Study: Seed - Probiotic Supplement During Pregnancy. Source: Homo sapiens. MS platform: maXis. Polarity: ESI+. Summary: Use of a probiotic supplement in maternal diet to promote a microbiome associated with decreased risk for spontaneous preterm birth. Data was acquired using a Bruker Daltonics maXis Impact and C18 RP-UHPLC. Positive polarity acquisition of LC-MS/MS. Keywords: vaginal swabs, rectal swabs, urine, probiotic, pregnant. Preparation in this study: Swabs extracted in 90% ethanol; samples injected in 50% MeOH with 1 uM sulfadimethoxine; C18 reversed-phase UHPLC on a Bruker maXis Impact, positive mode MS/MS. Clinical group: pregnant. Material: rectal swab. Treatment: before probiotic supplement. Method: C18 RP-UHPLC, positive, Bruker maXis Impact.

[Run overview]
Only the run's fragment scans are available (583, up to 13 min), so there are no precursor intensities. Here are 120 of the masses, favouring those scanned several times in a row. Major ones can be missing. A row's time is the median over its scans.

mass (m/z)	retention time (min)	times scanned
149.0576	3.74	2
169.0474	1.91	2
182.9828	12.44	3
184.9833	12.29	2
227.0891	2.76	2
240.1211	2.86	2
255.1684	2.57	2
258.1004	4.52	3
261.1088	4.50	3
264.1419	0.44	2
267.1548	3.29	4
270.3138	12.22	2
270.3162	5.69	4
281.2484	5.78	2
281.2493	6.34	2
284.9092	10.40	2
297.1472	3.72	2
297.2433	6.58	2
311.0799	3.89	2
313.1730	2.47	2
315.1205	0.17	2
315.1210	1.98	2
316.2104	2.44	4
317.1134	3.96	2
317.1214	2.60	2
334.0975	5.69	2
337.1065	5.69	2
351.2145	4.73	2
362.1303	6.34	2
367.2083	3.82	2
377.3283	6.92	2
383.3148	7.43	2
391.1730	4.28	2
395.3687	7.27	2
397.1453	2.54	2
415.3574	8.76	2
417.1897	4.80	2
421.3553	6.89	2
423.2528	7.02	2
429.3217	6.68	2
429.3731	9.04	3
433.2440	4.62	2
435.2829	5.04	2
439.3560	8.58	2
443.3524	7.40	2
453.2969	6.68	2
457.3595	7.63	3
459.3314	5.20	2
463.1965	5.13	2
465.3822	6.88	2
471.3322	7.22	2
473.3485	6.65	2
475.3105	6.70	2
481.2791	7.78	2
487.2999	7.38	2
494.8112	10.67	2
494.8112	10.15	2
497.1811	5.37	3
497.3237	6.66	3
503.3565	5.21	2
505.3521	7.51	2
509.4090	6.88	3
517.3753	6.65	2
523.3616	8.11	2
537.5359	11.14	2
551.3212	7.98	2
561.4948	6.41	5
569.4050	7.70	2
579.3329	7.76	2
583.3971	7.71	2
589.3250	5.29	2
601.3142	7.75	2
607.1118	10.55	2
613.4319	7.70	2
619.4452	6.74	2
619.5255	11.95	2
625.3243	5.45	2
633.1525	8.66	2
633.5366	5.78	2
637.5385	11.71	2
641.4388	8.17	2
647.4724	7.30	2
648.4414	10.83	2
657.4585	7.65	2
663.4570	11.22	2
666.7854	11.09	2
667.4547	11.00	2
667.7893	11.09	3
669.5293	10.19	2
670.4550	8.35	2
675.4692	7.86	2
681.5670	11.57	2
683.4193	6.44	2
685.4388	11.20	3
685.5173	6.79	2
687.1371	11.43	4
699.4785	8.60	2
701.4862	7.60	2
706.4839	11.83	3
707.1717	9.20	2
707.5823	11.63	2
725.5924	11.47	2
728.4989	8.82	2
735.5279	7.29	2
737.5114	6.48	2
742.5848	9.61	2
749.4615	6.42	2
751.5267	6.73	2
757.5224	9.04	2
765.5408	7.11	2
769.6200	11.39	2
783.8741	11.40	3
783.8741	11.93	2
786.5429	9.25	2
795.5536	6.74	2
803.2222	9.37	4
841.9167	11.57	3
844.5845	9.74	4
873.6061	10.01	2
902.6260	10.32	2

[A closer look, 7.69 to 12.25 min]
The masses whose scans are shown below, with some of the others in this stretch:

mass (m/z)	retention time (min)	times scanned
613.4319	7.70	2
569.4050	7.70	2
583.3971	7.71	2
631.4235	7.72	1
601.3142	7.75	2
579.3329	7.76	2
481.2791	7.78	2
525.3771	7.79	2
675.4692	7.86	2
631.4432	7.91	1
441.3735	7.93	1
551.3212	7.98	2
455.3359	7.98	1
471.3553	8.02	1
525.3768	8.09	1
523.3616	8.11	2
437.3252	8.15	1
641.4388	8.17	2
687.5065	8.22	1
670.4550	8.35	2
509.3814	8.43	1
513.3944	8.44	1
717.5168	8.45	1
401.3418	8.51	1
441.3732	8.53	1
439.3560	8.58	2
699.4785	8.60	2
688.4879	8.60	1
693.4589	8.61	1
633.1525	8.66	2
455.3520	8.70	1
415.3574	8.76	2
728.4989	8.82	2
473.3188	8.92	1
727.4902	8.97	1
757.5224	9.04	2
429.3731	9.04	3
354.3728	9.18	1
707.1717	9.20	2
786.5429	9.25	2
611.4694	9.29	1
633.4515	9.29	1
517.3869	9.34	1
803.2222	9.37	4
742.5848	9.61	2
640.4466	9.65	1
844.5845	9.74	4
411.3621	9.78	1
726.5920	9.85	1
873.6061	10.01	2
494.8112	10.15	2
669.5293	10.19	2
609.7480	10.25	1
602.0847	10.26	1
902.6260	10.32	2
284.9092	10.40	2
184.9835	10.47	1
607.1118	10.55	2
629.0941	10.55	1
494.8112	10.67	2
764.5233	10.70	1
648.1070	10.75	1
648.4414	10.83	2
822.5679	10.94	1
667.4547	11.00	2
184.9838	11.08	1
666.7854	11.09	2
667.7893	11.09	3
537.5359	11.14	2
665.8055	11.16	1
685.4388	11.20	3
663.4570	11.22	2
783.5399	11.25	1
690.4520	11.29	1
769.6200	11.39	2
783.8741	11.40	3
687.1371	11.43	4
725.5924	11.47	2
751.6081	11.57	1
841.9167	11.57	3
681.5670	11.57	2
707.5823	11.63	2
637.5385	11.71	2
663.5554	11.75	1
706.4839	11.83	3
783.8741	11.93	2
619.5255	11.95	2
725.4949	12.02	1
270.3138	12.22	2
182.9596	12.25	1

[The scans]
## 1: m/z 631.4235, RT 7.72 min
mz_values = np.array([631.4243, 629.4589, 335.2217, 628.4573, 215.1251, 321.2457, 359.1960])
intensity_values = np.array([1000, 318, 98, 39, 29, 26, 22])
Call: Ion formula probably C35H60NaO8+. Another ion of the same compound would help confirm this.

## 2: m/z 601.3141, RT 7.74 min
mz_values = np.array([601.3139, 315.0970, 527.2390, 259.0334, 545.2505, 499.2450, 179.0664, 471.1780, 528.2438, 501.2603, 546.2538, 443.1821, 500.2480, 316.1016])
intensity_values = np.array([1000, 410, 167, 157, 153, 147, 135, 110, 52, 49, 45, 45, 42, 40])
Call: Likely formula C28H51O10P ([M+Na]+, ion C28H51NaO10P+). This scan alone may not settle the call.
Annotated peaks:
- m/z 601.3139 C28H51NaO10P+ precursor
- m/z 545.2505 C24H43NaO10P+ (loss of C4H8)
- m/z 527.2390 C24H41NaO9P+ (loss of C4H10O)
- m/z 471.1780 C20H33NaO9P+
- m/z 443.1821 C19H33NaO8P+
- m/z 179.0664 C8H12NaO3+

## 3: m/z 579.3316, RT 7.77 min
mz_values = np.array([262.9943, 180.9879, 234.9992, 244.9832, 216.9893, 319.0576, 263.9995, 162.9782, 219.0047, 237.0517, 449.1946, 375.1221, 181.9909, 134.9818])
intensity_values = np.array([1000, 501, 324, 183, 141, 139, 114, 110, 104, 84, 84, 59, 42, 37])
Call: Appears at about the same time as scan 2, and together they fit one molecule, C28H51O10P, as [M+Na]+ there and [M+H]+ here. The ion is then C28H52O10P+.
Structure candidates for C28H51O10P [M+H]+, most likely first:
- CCCCOC(=O)CC(C(=O)OCCCC)P(=O)(OCCCC)C(CC(=O)OCCCC)C(=O)OCCCC (in silico): 0.10
- none of these: 0.90
Annotated peaks:
- m/z 449.1946 C20H34O9P+
- m/z 262.9943 C8H8O8P+
- m/z 244.9832 C8H6O7P+
- m/z 237.0517 C8H14O6P+
- m/z 234.9992 C7H8O7P+
- m/z 219.0047 C7H8O6P+
- m/z 216.9893 C7H6O6P+
- m/z 180.9879 C4H6O6P+
- m/z 162.9782 C4H4O5P+

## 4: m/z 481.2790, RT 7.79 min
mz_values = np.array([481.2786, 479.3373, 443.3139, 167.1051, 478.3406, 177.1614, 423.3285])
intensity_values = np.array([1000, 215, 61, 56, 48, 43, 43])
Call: The ion is C24H42NaO8+. Another ion of the same compound would help confirm this.

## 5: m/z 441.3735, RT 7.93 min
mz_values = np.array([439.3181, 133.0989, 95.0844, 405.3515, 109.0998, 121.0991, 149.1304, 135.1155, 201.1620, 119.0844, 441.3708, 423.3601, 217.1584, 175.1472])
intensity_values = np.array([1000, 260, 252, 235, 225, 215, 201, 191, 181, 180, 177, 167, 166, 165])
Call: Likely formula C30H48O2 ([M+H]+, ion C30H49O2+).
Annotated peaks:
- m/z 441.3708 C30H49O2+ precursor
- m/z 423.3601 C30H47O+ (loss of H2O)
- m/z 405.3515 C30H45+ (loss of 2 H2O)
- m/z 217.1584 C15H21O+
- m/z 201.1620 C15H21+
- m/z 175.1472 C13H19+
- m/z 135.1155 C10H15+
- m/z 119.0844 C9H11+
- m/z 109.0998 C8H13+
- m/z 95.0844 C7H11+

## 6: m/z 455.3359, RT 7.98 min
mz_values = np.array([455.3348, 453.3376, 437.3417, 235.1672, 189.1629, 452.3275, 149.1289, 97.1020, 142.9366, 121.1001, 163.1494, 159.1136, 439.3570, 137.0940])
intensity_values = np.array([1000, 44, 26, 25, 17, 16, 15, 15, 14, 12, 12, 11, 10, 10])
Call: Small ions: 163.1494 C12H19+, 97.1020 C7H13+.

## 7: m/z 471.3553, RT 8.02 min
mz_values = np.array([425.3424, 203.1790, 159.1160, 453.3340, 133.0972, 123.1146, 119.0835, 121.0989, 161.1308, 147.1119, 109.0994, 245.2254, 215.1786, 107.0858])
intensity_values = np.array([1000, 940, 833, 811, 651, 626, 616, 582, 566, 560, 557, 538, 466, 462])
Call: No confident match or formula.

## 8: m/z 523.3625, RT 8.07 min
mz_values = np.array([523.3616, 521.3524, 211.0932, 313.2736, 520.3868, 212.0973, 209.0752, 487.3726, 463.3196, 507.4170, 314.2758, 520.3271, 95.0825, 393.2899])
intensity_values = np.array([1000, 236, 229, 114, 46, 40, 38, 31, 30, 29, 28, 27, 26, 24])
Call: Ion formula probably C28H52NaO7+. This scan alone may not settle the call.

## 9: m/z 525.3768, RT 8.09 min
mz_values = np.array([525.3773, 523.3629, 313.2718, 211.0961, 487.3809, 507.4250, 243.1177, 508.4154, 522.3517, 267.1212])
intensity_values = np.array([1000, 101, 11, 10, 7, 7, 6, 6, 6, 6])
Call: Likely formula C28H54O7 ([M+Na]+, ion C28H54NaO7+).

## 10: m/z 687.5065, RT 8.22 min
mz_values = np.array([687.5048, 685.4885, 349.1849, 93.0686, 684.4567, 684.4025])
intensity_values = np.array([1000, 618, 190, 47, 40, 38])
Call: Ranked ion formulas (unconfirmed): C38H71O10+, score 0.12.

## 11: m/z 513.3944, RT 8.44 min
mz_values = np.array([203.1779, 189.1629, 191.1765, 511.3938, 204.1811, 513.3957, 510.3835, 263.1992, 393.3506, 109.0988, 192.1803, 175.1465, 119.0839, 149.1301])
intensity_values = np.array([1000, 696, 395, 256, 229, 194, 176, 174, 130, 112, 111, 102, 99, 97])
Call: The ion is C33H53O4+. Class: Prenol lipids.
Annotated peaks:
- m/z 393.3506 C29H45+
- m/z 263.1992 C17H27O2+
- m/z 203.1779 C15H23+
- m/z 189.1629 C14H21+
- m/z 175.1465 C13H19+
- m/z 119.0839 C9H11+

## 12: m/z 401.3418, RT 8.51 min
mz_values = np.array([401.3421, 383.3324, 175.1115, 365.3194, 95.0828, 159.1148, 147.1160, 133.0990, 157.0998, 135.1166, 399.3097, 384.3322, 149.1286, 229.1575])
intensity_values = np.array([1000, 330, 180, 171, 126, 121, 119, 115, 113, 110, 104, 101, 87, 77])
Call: The ion is C27H45O2+. Class: Steroids and steroid derivatives.
Structure candidates for C27H44O2 [M+H]+, most likely first:
- 7-Oxocholesterol, CC(C)CCCC(C)C1CCC2C3C(=O)C=C4CC(O)CCC4(C)C3CCC12C: 0.26
- alfacalcidol, C=C1C(=CC=C2CCCC3(C)C2CCC3C(C)CCCC(C)C)CC(O)CC1O: 0.18
- cholesta-5,7-dien-3beta,24S-diol, CC(C)C(O)CCC(C)C1CCC2C3=CC=C4CC(O)CCC4(C)C3CCC21C: 0.04
- none of these: 0.52
Annotated peaks:
- m/z 401.3421 C27H45O2+ precursor
- m/z 383.3324 C27H43O+ (loss of H2O)
- m/z 365.3194 C27H41+ (loss of 2 H2O)
- m/z 229.1575 C16H21O+
- m/z 175.1115 C12H15O+
- m/z 157.0998 C12H13+
- m/z 147.1160 C11H15+
- m/z 135.1166 C10H15+

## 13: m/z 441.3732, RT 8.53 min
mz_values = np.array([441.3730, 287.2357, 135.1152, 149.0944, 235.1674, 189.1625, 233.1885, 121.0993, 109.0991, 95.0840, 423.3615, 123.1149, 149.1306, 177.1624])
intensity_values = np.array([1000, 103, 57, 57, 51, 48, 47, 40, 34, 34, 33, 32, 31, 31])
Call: [M+H]+ of C30H48O2; a weak lead is 11-oxo-alpha-amyrin, CC1CCC2(C)CCC3(C)C(=CC(=O)C4C5(C)CCC(O)C(C)(C)C5CCC43C)C2C1C or something close to it. Class: Prenol lipids.
Structure candidates for C30H48O2 [M+H]+, most likely first:
- 11-oxo-alpha-amyrin, CC1CCC2(C)CCC3(C)C(=CC(=O)C4C5(C)CCC(O)C(C)(C)C5CCC43C)C2C1C: 0.09
- 11-oxo-beta-amyrin, CC1(C)CCC2(C)CCC3(C)C(=CC(=O)C4C5(C)CCC(O)C(C)(C)C5CCC43C)C2C1: 0.07
- none of these: 0.84
Annotated peaks:
- m/z 441.3730 C30H49O2+ precursor
- m/z 423.3615 C30H47O+ (loss of H2O)
- m/z 287.2357 C20H31O+
- m/z 235.1674 C15H23O2+
- m/z 233.1885 C16H25O+
- m/z 189.1625 C14H21+
- m/z 177.1624 C13H21+
- m/z 135.1152 C10H15+
- m/z 95.0840 C7H11+

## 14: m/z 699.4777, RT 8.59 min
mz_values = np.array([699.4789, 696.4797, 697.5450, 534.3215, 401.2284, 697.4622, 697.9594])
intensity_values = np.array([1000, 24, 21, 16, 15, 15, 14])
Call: Ion formula probably C40H68NaO8+. This scan alone may not settle the call.

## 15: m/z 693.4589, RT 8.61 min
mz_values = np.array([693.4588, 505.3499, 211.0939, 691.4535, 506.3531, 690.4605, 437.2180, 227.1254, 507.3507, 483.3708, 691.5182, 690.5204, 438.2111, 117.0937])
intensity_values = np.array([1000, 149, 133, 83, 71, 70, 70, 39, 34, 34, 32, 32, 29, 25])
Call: Ion formula probably C37H66NaO10+.
Annotated peaks:
- m/z 693.4588 C37H66NaO10+ precursor
- m/z 507.3507 C26H51O9+
- m/z 437.2180 C21H34NaO8+
- m/z 227.1254 C10H20NaO4+
- m/z 211.0939 C9H16NaO4+

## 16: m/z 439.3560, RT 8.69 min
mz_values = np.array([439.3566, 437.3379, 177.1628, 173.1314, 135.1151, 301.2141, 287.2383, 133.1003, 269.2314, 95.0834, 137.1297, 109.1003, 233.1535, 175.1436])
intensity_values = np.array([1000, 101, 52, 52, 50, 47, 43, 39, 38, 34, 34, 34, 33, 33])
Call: The ion is C30H47O2+.
Annotated peaks:
- m/z 439.3566 C30H47O2+ precursor
- m/z 301.2141 C20H29O2+
- m/z 287.2383 C20H31O+
- m/z 233.1535 C15H21O2+
- m/z 177.1628 C13H21+
- m/z 173.1314 C13H17+
- m/z 133.1003 C10H13+
- m/z 109.1003 C8H13+

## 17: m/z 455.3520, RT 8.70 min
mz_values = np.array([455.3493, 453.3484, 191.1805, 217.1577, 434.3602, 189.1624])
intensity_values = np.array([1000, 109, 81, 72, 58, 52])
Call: Ion formula probably C30H47O3+.
Structure candidates, most likely first:
- Triptotriterpenic acid A, CC1(C(=O)O)CC(O)C2(C)CCC3(C)C(=CCC4C5(C)CCC(O)C(C)(C)C5CCC43C)C2C1 as [M+H-H2O]+: 0.27
- CC1(C)CCC23CCC4(C)C(=CCC5C6(C)CCC(O)C(C)(C)C6CCC54C)C2C1OC3=O as [M+H]+: 0.06
- none of these: 0.67
Annotated peaks:
- m/z 455.3493 C30H47O3+ precursor
- m/z 217.1577 C15H21O+
- m/z 191.1805 C14H23+
- m/z 189.1624 C14H21+

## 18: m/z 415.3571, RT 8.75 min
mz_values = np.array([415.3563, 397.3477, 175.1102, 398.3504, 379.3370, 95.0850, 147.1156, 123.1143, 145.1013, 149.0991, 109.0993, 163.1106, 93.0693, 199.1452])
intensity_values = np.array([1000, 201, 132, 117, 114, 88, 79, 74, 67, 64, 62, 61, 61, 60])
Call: The ion is C28H47O2+.
Annotated peaks:
- m/z 415.3563 C28H47O2+ precursor
- m/z 397.3477 C28H45O+ (loss of H2O)
- m/z 379.3370 C28H43+ (loss of 2 H2O)
- m/z 175.1102 C12H15O+
- m/z 163.1106 C11H15O+
- m/z 147.1156 C11H15+
- m/z 145.1013 C11H13+
- m/z 95.0850 C7H11+
- m/z 93.0693 C7H9+

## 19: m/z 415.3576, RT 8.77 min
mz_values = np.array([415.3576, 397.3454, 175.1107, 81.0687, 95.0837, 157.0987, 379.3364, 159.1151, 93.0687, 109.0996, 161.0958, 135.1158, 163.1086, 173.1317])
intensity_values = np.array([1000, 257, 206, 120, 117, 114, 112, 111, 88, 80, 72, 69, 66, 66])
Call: Likely formula C28H46O2 ([M+H]+, ion C28H47O2+). Class: Steroids and steroid derivatives.
Structure candidates for C28H46O2 [M+H]+, most likely first:
- 7-Ketocampesterol, CC(C)C(C)CCC(C)C1CCC2C3C(=O)C=C4CC(O)CCC4(C)C3CCC12C: 0.12
- CC(C)C(C)CCC(C)C1CCC2C3C(C=O)=C4CC(O)CCC4(C)C3CCC12C: 0.10
- 5a-Campestan-3,6-dion, CC(C)C(C)CCC(C)C1CCC2C3CC(=O)C4CC(=O)CCC4(C)C3CCC12C: 0.04
- CCC(CCCC1CCC2C3C(=O)C=C4CC(O)CCC4(C)C3CCC12C)C(C)C: 0.04
- CC(CCCC(C)(C)C)C1CCC2C3C(=O)C=C4CC(O)CCC4(C)C3CCC12C: 0.03
- none of these: 0.67
Annotated peaks:
- m/z 415.3576 C28H47O2+ precursor
- m/z 397.3454 C28H45O+ (loss of H2O)
- m/z 379.3364 C28H43+ (loss of 2 H2O)
- m/z 175.1107 C12H15O+
- m/z 173.1317 C13H17+
- m/z 161.0958 C11H13O+
- m/z 135.1158 C10H15+
- m/z 109.0996 C8H13+
- m/z 93.0687 C7H9+
- m/z 81.0687 C6H9+

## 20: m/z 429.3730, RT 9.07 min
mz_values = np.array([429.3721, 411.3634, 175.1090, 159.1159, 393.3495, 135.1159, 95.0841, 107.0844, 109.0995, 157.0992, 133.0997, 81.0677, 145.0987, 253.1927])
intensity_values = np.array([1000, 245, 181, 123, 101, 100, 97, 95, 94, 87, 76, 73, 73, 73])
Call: [M+H]+ of C29H48O2; a weak lead is CCC(CCC(C)C1CCC2C3C(=O)C=C4CC(O)CCC4(C)C3CCC12C)C(C)C or something close to it. Class: Steroids and steroid derivatives.
Structure candidates for C29H48O2 [M+H]+, most likely first:
- CCC(CCC(C)C1CCC2C3C(=O)C=C4CC(O)CCC4(C)C3CCC12C)C(C)C: 0.24
- 6alpha-hydroxystigmast-4-en-3-one, CCC(CCC(C)C1CCC2C3CC(O)C4=CC(=O)CCC4(C)C3CCC12C)C(C)C: 0.10
- CCC(CCC(C)C1CCC2C3C(C=O)=C4CC(O)CCC4(C)C3CCC12C)C(C)C: 0.05
- none of these: 0.61
Annotated peaks:
- m/z 429.3721 C29H49O2+ precursor
- m/z 411.3634 C29H47O+ (loss of H2O)
- m/z 393.3495 C29H45+ (loss of 2 H2O)
- m/z 159.1159 C12H15+
- m/z 135.1159 C10H15+
- m/z 133.0997 C10H13+
- m/z 109.0995 C8H13+
- m/z 107.0844 C8H11+
- m/z 95.0841 C7H11+

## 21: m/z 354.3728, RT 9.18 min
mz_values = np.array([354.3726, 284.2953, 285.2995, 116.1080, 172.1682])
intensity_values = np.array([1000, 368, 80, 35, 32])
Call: Likely formula C23H47NO ([M+H]+, ion C23H48NO+). Class: Fatty Acyls.
Structure candidates for C23H47NO [M+H]+, most likely first:
- amylamine-C18:0, CCCCCCCCCCCCCCCCCC(=O)NCCCCC: 0.28
- N-(3-methylbutyl)octadecanamide, CCCCCCCCCCCCCCCCCC(=O)NCCC(C)C: 0.07
- none of these: 0.65
Annotated peaks:
- m/z 354.3726 C23H48NO+ precursor
- m/z 284.2953 C18H38NO+ (loss of C5H10)
- m/z 172.1682 C10H22NO+
- m/z 116.1080 C6H14NO+

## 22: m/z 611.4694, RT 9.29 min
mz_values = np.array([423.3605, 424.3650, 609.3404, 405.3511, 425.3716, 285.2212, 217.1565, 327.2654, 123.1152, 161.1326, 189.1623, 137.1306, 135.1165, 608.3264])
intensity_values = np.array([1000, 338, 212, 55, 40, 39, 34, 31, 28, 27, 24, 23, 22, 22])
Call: Likely formula C39H62O5 ([M+H]+, ion C39H63O5+). Class: Prenol lipids.
Annotated peaks:
- m/z 423.3605 C30H47O+
- m/z 405.3511 C30H45+

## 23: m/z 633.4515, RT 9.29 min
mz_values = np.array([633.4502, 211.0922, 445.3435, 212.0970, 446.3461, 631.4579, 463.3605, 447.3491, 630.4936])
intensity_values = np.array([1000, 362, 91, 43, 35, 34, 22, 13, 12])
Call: Comes out with scan 22, and the two masses fit one molecule, C39H62O5, as [M+H]+ there and [M+Na]+ here. So this ion is probably C39H62NaO5+.
Annotated peaks:
- m/z 633.4502 C39H62NaO5+ precursor
- m/z 211.0922 C9H16NaO4+

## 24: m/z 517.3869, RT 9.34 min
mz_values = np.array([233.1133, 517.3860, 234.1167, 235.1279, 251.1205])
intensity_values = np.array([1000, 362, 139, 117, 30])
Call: Likely formula C30H54O5 ([M+Na]+, ion C30H54NaO5+).
Annotated peaks:
- m/z 517.3860 C30H54NaO5+ precursor
- m/z 233.1133 C12H18NaO3+

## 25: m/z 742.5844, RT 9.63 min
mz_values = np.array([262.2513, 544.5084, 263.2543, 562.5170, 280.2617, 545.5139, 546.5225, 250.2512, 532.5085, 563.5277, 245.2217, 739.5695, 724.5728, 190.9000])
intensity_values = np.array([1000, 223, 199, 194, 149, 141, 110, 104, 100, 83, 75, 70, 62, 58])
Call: Likely formula C42H79NO9 ([M+H]+, ion C42H80NO9+). Class: Sphingolipids.
Annotated peaks:
- m/z 724.5728 C42H78NO8+ (loss of H2O)
- m/z 562.5170 C36H68NO3+
- m/z 546.5225 C36H68NO2+
- m/z 544.5084 C36H66NO2+
- m/z 532.5085 C35H66NO2+
- m/z 280.2617 C18H34NO+
- m/z 262.2513 C18H32N+
- m/z 250.2512 C17H32N+

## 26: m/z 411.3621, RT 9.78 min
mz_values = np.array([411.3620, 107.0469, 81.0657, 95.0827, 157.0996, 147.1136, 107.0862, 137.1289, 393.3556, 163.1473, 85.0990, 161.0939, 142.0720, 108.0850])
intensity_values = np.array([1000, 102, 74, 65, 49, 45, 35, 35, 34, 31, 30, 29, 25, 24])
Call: The ion is C29H47O+. This scan alone may not settle the call.

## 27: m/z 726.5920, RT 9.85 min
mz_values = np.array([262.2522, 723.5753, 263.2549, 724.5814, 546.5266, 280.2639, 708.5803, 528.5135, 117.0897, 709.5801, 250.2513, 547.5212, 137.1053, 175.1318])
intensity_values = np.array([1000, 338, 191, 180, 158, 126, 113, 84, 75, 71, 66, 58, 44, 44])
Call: Tentatively the lipid HexCer 36:2;O2 (C42H79NO8, [M+H]+).
Annotated peaks:
- m/z 708.5803 C42H78NO7+ (loss of H2O)
- m/z 547.5212 C40H67+
- m/z 546.5266 C36H68NO2+
- m/z 528.5135 C36H66NO+
- m/z 280.2639 C18H34NO+
- m/z 262.2522 C18H32N+
- m/z 250.2513 C17H32N+
- m/z 175.1318 C9H19O3+
- m/z 117.0897 C6H13O2+

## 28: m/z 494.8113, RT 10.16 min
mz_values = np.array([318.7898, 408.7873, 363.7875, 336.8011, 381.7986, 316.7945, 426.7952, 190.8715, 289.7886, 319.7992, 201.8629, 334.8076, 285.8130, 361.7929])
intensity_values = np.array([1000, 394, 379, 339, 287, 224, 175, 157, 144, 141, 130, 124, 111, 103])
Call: Reads as inorganic or metal-containing ion.

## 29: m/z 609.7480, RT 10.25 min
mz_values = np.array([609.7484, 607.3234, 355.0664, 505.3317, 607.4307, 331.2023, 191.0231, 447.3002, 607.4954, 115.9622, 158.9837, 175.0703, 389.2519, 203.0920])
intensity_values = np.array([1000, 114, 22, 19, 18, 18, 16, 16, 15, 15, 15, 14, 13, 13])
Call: Reads as siloxane background ion. This scan alone may not settle the call.

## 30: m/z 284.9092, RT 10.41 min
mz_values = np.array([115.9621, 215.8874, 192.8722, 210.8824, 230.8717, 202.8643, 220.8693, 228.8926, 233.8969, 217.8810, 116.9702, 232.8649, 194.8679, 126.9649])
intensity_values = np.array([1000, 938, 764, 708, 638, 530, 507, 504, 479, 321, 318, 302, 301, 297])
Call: Reads as inorganic or metal-containing ion.

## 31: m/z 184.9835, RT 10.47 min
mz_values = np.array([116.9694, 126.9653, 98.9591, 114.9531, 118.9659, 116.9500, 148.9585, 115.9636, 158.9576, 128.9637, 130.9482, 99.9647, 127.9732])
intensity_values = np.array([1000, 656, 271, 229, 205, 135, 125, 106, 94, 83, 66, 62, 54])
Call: Reads as inorganic or metal-containing ion.

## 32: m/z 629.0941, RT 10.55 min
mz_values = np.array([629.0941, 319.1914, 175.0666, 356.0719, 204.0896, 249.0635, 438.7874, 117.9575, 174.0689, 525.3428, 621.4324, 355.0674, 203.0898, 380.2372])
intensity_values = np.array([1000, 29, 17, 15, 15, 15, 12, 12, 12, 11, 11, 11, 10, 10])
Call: Reads as siloxane background ion. This scan alone may not settle the call.

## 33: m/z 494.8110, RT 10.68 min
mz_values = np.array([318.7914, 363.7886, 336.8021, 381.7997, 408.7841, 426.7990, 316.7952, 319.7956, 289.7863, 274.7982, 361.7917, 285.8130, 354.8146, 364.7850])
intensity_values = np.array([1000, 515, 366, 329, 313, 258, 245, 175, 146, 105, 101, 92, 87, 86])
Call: Reads as inorganic or metal-containing ion.

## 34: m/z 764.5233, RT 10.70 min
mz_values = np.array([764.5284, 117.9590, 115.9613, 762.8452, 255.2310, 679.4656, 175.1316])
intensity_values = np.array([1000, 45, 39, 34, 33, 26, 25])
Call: Ion formula probably C43H75NO8P+. This scan alone may not settle the call.

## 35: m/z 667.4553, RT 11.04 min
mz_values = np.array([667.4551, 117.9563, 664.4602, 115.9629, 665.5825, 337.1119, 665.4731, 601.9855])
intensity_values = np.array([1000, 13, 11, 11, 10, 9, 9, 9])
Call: Ion formula probably C34H68O10P+.

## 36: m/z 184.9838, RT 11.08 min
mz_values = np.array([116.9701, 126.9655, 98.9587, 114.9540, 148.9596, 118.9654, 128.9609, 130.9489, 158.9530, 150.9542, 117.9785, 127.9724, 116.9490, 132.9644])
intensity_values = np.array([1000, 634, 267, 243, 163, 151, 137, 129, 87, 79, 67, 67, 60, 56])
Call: Reads as inorganic or metal-containing ion.

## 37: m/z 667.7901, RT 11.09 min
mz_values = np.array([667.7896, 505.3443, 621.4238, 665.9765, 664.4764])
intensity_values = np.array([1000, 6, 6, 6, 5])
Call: Reads as inorganic or metal-containing ion. This scan alone may not settle the call.

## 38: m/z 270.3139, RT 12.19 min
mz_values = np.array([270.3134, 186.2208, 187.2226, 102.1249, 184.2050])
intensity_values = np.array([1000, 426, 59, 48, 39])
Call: The ion is C18H40N+. Class: Organonitrogen compounds.
Annotated peaks:
- m/z 270.3134 C18H40N+ precursor
- m/z 186.2208 C12H28N+ (loss of C6H12)
- m/z 184.2050 C12H26N+ (loss of C6H14)

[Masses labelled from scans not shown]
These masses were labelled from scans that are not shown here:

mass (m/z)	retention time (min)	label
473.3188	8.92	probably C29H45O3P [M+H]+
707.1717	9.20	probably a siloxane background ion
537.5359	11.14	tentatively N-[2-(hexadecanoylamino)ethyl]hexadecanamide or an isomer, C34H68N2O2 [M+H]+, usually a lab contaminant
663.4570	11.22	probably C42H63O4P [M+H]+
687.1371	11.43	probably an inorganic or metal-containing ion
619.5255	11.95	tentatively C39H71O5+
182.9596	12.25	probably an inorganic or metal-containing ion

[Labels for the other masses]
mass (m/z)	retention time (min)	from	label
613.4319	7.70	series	probably an ethoxylated polymer, one of a series with steps of C2H4O
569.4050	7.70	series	probably an ethoxylated polymer, one of a series with steps of C2H4O
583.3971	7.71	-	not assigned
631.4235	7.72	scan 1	tentatively C35H60NaO8+
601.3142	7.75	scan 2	probably C28H51O10P [M+Na]+
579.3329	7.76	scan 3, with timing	probably [M+H]+ of the molecule that gives 601.3142 (C28H51O10P)
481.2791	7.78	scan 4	probably C24H42NaO8+
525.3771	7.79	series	probably an ethoxylated polymer, one of a series with steps of C2H4O
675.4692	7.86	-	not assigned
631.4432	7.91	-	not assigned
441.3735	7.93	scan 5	probably C30H48O2 [M+H]+
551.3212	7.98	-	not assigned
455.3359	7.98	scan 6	not assigned
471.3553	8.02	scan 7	not assigned
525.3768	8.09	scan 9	probably C28H54O7 [M+Na]+, in a PEG-type series, so probably a contaminant
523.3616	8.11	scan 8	tentatively C28H52NaO7+
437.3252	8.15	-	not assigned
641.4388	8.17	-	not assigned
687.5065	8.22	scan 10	not assigned
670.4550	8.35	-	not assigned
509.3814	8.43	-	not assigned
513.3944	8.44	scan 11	C33H53O4+
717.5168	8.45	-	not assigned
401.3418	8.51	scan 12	C27H45O2+
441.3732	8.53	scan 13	tentatively 11-oxo-alpha-amyrin or an isomer, C30H48O2 [M+H]+
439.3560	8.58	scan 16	C30H47O2+
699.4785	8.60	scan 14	tentatively C40H68NaO8+
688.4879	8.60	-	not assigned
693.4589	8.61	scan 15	tentatively C37H66NaO10+
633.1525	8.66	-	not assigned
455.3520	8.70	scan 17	tentatively C30H47O3+
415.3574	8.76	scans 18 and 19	probably C28H46O2 [M+H]+
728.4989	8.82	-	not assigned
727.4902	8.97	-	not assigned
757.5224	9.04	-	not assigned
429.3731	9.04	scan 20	tentatively CCC(CCC(C)C1CCC2C3C(=O)C=C4CC(O)CCC4(C)C3CCC12C)C(C)C or an isomer, C29H48O2 [M+H]+
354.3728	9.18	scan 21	probably C23H47NO [M+H]+
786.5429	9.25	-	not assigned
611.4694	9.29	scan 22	probably C39H62O5 [M+H]+
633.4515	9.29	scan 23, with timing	probably [M+Na]+ of the molecule that gives 611.4694 (C39H62O5)
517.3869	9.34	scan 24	probably C30H54O5 [M+Na]+
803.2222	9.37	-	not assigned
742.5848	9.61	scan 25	probably C42H79NO9 [M+H]+
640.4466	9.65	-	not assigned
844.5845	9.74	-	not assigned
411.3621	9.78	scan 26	probably C29H47O+
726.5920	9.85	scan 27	tentatively HexCer 36:2;O2, C42H79NO8 [M+H]+
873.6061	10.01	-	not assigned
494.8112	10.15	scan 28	probably an inorganic or metal-containing ion
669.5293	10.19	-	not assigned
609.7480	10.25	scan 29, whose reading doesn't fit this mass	not assigned
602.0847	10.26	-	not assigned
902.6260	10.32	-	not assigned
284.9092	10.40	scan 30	probably an inorganic or metal-containing ion
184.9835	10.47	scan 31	probably an inorganic or metal-containing ion
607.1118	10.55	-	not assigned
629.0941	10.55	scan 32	probably a siloxane background ion
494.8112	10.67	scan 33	probably an inorganic or metal-containing ion
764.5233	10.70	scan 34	tentatively C43H75NO8P+
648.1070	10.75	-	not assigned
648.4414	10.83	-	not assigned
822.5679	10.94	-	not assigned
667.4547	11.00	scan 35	tentatively C34H68O10P+
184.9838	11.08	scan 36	probably an inorganic or metal-containing ion
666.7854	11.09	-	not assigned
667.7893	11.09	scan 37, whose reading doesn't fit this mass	not assigned
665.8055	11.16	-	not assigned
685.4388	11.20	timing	probably [M+Na]+ of the molecule that gives 663.4570 (C42H63O4P)
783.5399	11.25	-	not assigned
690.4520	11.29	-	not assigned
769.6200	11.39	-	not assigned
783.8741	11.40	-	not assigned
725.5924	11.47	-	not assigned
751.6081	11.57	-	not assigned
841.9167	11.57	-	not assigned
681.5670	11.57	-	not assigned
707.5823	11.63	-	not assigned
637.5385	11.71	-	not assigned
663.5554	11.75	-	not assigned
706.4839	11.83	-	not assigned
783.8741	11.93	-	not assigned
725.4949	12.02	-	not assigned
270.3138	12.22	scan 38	C18H40N+

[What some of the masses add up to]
- At 7.75 min, 2 masses probably come from one molecule, C28H51O10P: 601.3142 [M+Na]+ and 579.3329 [M+H]+.
- At 9.29 min, 2 masses probably come from one molecule, C39H62O5: 611.4694 [M+H]+ and 633.4515 [M+Na]+.
- At 11.22 min, 2 masses probably come from one molecule, C42H63O4P: 663.4570 [M+H]+ and 685.4388 [M+Na]+.